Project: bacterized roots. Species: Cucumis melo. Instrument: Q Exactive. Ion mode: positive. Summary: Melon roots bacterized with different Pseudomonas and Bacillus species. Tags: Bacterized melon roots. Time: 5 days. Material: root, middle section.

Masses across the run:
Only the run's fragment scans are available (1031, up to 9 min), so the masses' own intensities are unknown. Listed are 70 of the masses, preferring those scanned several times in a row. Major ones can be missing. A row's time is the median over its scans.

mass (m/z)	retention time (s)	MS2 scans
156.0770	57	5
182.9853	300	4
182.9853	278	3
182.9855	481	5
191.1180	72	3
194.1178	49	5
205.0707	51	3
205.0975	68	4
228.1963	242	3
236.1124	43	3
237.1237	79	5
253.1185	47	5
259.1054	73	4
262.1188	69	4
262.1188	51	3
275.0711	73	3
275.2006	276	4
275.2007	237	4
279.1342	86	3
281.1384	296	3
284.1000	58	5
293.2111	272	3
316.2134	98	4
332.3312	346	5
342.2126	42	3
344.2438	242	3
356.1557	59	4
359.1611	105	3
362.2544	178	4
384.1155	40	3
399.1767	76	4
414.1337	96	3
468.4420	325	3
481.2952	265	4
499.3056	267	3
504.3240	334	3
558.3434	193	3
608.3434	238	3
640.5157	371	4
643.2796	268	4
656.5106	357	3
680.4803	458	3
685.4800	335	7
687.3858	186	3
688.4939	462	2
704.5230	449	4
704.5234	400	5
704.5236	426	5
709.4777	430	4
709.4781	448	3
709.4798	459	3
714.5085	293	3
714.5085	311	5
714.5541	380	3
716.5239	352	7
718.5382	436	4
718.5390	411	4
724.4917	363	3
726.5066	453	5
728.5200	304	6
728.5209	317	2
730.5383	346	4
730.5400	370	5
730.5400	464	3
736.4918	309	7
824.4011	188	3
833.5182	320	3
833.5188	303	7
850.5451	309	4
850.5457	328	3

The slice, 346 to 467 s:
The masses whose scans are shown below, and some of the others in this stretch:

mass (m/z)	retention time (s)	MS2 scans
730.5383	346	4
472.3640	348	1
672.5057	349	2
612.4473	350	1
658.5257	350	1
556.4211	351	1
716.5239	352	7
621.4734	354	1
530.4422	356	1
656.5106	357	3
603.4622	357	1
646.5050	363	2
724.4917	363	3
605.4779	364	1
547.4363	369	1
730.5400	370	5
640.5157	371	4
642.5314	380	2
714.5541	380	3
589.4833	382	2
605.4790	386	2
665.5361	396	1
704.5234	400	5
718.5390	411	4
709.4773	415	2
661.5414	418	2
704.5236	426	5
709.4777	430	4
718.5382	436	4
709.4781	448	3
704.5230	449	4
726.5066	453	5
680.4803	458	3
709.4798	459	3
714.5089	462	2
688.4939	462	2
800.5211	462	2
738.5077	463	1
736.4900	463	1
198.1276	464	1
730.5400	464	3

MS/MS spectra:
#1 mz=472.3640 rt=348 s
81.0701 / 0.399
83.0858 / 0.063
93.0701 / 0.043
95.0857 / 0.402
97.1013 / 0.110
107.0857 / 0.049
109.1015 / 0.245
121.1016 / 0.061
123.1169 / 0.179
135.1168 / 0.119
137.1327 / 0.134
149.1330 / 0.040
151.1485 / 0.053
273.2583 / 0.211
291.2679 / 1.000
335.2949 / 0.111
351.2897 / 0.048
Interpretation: Ion C26H50NO6+, likely [M+NH4]+ of C26H46O6; structure open. (p = 0.97).
Peak assignments: 81.0701: C6H9+ | 83.0858: C6H11+ | 93.0701: C7H9+ | 95.0857: C7H11+ | 97.1013: C7H13+ | 107.0857: C8H11+ | 109.1015: C8H13+ | 123.1169: C9H15+ | 135.1168: C10H15+ | 137.1327: C10H17+ | 149.1330: C11H17+ | 151.1485: C11H19+ | 291.2679: C20H35O+ | 335.2949: C22H39O2+ | 351.2897: C22H39O3+

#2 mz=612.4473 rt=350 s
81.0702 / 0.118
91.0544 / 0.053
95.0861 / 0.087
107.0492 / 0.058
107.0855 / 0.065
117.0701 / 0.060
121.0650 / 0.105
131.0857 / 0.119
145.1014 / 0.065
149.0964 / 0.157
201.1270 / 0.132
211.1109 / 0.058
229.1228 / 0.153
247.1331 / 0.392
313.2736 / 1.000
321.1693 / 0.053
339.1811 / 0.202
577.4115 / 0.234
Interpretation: Ion C34H62NO8+, likely [M+NH4]+ of C34H58O8; structure open. (p = 0.97).
Peak assignments: 81.0702: C6H9+ | 91.0544: C7H7+ | 95.0861: C7H11+ | 107.0492: C7H7O+ | 107.0855: C8H11+ | 117.0701: C9H9+ | 121.0650: C8H9O+ | 131.0857: C10H11+ | 145.1014: C11H13+ | 149.0964: C10H13O+ | 201.1270: C14H17O+ | 211.1109: C15H15O+ | 229.1228: C15H17O2+ | 247.1331: C15H19O3+ | 313.2736: C19H37O3+ | 321.1693: C18H25O5+ | 339.1811: C18H27O6+ | 577.4115: C34H57O7+ (H2O + NH3 lost)

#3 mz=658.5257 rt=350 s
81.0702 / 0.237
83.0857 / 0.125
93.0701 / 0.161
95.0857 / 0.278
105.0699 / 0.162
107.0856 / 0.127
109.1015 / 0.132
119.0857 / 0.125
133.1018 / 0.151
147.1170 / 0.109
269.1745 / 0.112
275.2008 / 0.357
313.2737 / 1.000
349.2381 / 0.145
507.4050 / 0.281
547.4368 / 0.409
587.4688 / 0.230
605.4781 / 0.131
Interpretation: Ion C37H72NO8+, likely [M+NH4]+ of C37H68O8; structure open. (p = 0.98).
Peak assignments: 81.0702: C6H9+ | 83.0857: C6H11+ | 93.0701: C7H9+ | 95.0857: C7H11+ | 105.0699: C8H9+ | 107.0856: C8H11+ | 109.1015: C8H13+ | 119.0857: C9H11+ | 133.1018: C10H13+ | 147.1170: C11H15+ | 269.1745: C15H25O4+ | 275.2008: C18H27O2+ | 313.2737: C19H37O3+ | 349.2381: C21H33O4+ | 547.4368: C34H59O5+ | 587.4688: C37H63O5+ | 605.4781: C37H65O6+ (2 H2O + NH3 lost)

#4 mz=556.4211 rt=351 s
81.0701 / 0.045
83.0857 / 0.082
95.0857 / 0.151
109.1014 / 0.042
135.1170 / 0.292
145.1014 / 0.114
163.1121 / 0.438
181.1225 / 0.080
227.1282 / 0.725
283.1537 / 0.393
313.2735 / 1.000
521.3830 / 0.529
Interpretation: Ion C31H58NO7+, likely [M+NH4]+ of C31H54O7; structure open. (p = 0.98). Class: Glycerolipids.
Peak assignments: 81.0701: C6H9+ | 83.0857: C6H11+ | 95.0857: C7H11+ | 109.1014: C8H13+ | 135.1170: C10H15+ | 145.1014: C11H13+ | 163.1121: C11H15O+ | 181.1225: C11H17O2+ | 227.1282: C12H19O4+ | 283.1537: C15H23O5+ | 313.2735: C19H37O3+ | 521.3830: C31H53O6+ (H2O + NH3 lost)

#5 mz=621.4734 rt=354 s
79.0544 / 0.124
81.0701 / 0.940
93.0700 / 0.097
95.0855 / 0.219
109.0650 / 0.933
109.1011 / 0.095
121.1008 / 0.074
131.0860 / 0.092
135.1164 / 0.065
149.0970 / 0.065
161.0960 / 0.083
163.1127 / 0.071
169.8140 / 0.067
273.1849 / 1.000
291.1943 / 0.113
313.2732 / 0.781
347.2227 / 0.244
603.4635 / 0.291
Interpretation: The ion is C37H65O7+. (p = 0.99). Class: Fatty Acyls.
Peak assignments: 79.0544: C6H7+ | 81.0701: C6H9+ | 93.0700: C7H9+ | 95.0855: C7H11+ | 109.0650: C7H9O+ | 109.1011: C8H13+ | 131.0860: C10H11+ | 135.1164: C10H15+ | 149.0970: C10H13O+ | 161.0960: C11H13O+ | 163.1127: C11H15O+ | 273.1849: C18H25O2+ | 291.1943: C18H27O3+ | 313.2732: C19H37O3+ | 347.2227: C21H31O4+ | 603.4635: C37H63O6+ (H2O lost)

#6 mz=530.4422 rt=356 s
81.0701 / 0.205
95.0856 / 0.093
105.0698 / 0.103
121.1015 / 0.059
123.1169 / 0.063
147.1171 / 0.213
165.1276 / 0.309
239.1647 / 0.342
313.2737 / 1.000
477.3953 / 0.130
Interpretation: Tentative composition C30H60NO6+.
Peak assignments: 81.0701: C6H9+ | 95.0856: C7H11+ | 105.0698: C8H9+ | 123.1169: C9H15+ | 147.1171: C11H15+ | 165.1276: C11H17O+ | 239.1647: C14H23O3+ | 313.2737: C19H37O3+ | 477.3953: C30H53O4+ (2 H2O + NH3 lost)

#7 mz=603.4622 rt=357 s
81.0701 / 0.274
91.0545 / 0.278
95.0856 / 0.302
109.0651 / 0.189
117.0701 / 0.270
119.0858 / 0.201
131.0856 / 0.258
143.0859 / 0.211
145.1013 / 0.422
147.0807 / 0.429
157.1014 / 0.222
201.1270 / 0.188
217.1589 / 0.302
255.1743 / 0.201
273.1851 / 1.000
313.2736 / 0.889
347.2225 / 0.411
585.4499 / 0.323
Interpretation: The ion is C37H63O6+. (p = 0.94).
Peak assignments: 81.0701: C6H9+ | 91.0545: C7H7+ | 95.0856: C7H11+ | 109.0651: C7H9O+ | 117.0701: C9H9+ | 119.0858: C9H11+ | 131.0856: C10H11+ | 143.0859: C11H11+ | 145.1013: C11H13+ | 147.0807: C10H11O+ | 157.1014: C12H13+ | 201.1270: C14H17O+ | 217.1589: C15H21O+ | 255.1743: C18H23O+ | 273.1851: C18H25O2+ | 313.2736: C19H37O3+ | 347.2225: C21H31O4+ | 585.4499: C37H61O5+ (H2O lost)

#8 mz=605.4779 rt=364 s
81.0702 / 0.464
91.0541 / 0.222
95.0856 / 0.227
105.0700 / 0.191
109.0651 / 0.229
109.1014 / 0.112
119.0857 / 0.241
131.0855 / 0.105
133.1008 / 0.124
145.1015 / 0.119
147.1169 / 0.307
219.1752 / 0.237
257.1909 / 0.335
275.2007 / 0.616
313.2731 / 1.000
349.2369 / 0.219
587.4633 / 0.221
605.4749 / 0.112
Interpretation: The ion is C37H65O6+. (p = 0.92).
Peak assignments: 81.0702: C6H9+ | 91.0541: C7H7+ | 95.0856: C7H11+ | 105.0700: C8H9+ | 109.0651: C7H9O+ | 109.1014: C8H13+ | 119.0857: C9H11+ | 131.0855: C10H11+ | 133.1008: C10H13+ | 145.1015: C11H13+ | 147.1169: C11H15+ | 219.1752: C15H23O+ | 257.1909: C18H25O+ | 275.2007: C18H27O2+ | 313.2731: C19H37O3+ | 349.2369: C21H33O4+ | 605.4749: C37H65O6+ (precursor)

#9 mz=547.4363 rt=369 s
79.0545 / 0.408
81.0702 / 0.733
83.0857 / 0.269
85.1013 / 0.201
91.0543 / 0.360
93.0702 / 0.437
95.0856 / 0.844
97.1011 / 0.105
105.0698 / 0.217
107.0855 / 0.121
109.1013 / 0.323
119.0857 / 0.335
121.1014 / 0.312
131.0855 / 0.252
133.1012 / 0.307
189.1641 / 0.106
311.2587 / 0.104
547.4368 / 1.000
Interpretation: The ion is C34H59O5+. (p = 0.98).
Peak assignments: 79.0545: C6H7+ | 81.0702: C6H9+ | 83.0857: C6H11+ | 85.1013: C6H13+ | 91.0543: C7H7+ | 93.0702: C7H9+ | 95.0856: C7H11+ | 97.1011: C7H13+ | 105.0698: C8H9+ | 107.0855: C8H11+ | 109.1013: C8H13+ | 119.0857: C9H11+ | 131.0855: C10H11+ | 133.1012: C10H13+ | 189.1641: C14H21+ | 311.2587: C19H35O3+ | 547.4368: C34H59O5+ (precursor)

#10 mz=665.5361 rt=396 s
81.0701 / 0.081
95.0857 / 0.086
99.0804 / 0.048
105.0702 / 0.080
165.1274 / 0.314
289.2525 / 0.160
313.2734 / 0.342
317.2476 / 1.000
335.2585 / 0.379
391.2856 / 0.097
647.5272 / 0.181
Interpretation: Tentative composition C40H73O7+. (p = 0.66).
Peak assignments: 81.0701: C6H9+ | 95.0857: C7H11+ | 99.0804: C6H11O+ | 105.0702: C8H9+ | 165.1274: C11H17O+ | 289.2525: C20H33O+ | 313.2734: C19H37O3+ | 317.2476: C21H33O2+ | 335.2585: C21H35O3+ | 391.2856: C24H39O4+ | 647.5272: C40H71O6+ (H2O lost)

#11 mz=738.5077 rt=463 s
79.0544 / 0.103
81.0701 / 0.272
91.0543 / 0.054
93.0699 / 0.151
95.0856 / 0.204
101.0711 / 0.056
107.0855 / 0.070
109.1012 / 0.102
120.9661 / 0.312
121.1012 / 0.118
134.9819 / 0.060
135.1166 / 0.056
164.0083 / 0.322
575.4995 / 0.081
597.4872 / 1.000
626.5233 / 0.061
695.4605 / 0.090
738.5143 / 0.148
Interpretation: The ion is C41H73NO8P+. (p = 1.00). Class: Glycerophospholipids.
Peak assignments: 79.0544: C6H7+ | 81.0701: C6H9+ | 91.0543: C7H7+ | 93.0699: C7H9+ | 95.0856: C7H11+ | 107.0855: C8H11+ | 109.1012: C8H13+ | 135.1166: C10H15+ | 597.4872: C39H65O4+ | 738.5143: C41H73NO8P+ (precursor)

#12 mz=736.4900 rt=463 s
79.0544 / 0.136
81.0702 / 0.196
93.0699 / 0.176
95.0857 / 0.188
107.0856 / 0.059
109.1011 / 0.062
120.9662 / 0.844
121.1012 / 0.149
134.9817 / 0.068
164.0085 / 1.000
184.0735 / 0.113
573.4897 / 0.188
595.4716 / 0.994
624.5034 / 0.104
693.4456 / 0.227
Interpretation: The ion is C39H72NNaO8P+. (p = 0.92).
Peak assignments: 79.0544: C6H7+ | 81.0702: C6H9+ | 93.0699: C7H9+ | 95.0857: C7H11+ | 107.0856: C8H11+ | 109.1011: C8H13+ | 134.9817: CH5NaO4P+ | 164.0085: C2H8NNaO4P+ | 573.4897: C37H65O4+ | 693.4456: C37H67NaO8P+ (C2H5N lost)

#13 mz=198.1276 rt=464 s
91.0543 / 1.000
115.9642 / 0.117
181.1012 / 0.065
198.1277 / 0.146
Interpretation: The ion is C14H16N+. (p = 1.00).
Peak assignments: 91.0543: C7H7+ | 181.1012: C14H13+ (NH3 lost) | 198.1277: C14H16N+ (precursor)

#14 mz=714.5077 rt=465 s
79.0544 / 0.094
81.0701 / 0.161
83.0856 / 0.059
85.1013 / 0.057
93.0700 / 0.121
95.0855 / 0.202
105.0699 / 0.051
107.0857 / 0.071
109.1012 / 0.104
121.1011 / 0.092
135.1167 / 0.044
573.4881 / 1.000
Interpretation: [M+H]+ of PE 34:3, C39H72NO8P (rule-based lipid annotation).
Peak assignments: 79.0544: C6H7+ | 81.0701: C6H9+ | 83.0856: C6H11+ | 85.1013: C6H13+ | 93.0700: C7H9+ | 95.0855: C7H11+ | 105.0699: C8H9+ | 107.0857: C8H11+ | 109.1012: C8H13+ | 135.1167: C10H15+ | 573.4881: C37H65O4+

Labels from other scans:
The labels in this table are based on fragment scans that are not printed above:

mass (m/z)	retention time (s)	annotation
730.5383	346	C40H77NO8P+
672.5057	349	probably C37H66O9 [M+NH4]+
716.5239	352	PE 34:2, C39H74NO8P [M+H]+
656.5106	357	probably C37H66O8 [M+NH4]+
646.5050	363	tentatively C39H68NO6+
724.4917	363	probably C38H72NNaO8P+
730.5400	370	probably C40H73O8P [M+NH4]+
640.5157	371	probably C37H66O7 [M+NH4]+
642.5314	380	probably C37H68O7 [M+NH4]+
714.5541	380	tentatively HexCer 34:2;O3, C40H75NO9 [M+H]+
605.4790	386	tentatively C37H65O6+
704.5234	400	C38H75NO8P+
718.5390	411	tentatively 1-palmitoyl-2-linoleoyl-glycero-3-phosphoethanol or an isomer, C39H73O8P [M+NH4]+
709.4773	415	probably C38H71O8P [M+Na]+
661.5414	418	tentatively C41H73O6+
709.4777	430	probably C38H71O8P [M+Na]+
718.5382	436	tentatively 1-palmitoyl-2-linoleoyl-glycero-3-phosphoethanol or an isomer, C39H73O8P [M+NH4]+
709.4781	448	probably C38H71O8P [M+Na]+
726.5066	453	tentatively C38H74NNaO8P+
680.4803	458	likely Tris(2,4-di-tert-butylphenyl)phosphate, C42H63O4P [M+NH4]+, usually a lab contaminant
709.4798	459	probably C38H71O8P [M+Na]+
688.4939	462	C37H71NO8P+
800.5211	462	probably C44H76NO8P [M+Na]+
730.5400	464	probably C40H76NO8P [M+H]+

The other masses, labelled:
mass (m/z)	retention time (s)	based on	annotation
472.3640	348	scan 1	probably C26H46O6 [M+NH4]+
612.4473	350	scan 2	probably C34H58O8 [M+NH4]+
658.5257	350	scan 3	probably C37H68O8 [M+NH4]+
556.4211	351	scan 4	probably C31H54O7 [M+NH4]+
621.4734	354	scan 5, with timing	probably [M+H-H2O]+ of the molecule that gives 656.5106 (C37H66O8)
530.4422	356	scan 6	tentatively C30H60NO6+
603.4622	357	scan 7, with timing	probably [M+H-2H2O]+ of the molecule that gives 656.5106 (C37H66O8)
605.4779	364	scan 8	C37H65O6+
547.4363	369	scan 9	C34H59O5+
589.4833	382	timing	probably [M+H-2H2O]+ of the molecule that gives 642.5314 (C37H68O7)
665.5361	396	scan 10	tentatively C40H73O7+
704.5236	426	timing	probably [M+NH4]+ of the molecule that gives 709.4777 (C38H71O8P)
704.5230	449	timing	probably [M+NH4]+ of the molecule that gives 709.4781 (C38H71O8P)
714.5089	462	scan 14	PE 34:3, C39H72NO8P [M+H]+
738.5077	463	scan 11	C41H73NO8P+
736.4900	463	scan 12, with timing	probably [M+Na]+ of the molecule that gives 714.5089 (PE 34:3)
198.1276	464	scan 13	C14H16N+

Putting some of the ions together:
- At 357 s, 3 masses probably come from one molecule, C37H66O8: 656.5106 [M+NH4]+, 621.4734 [M+H-H2O]+ and 603.4622 [M+H-2H2O]+.
- At 380 s, 2 masses probably come from one molecule, C37H68O7: 642.5314 [M+NH4]+ and 589.4833 [M+H-2H2O]+.
- At 430 s, 2 masses probably come from one molecule, C38H71O8P: 709.4777 [M+Na]+ and 704.5236 [M+NH4]+.
- At 448 s, 2 masses probably come from one molecule, C38H71O8P: 709.4781 [M+Na]+ and 704.5230 [M+NH4]+.
- At 462 s, 2 masses probably come from one molecule, PE 34:3 (C39H72NO8P): 714.5089 [M+H]+ and 736.4900 [M+Na]+.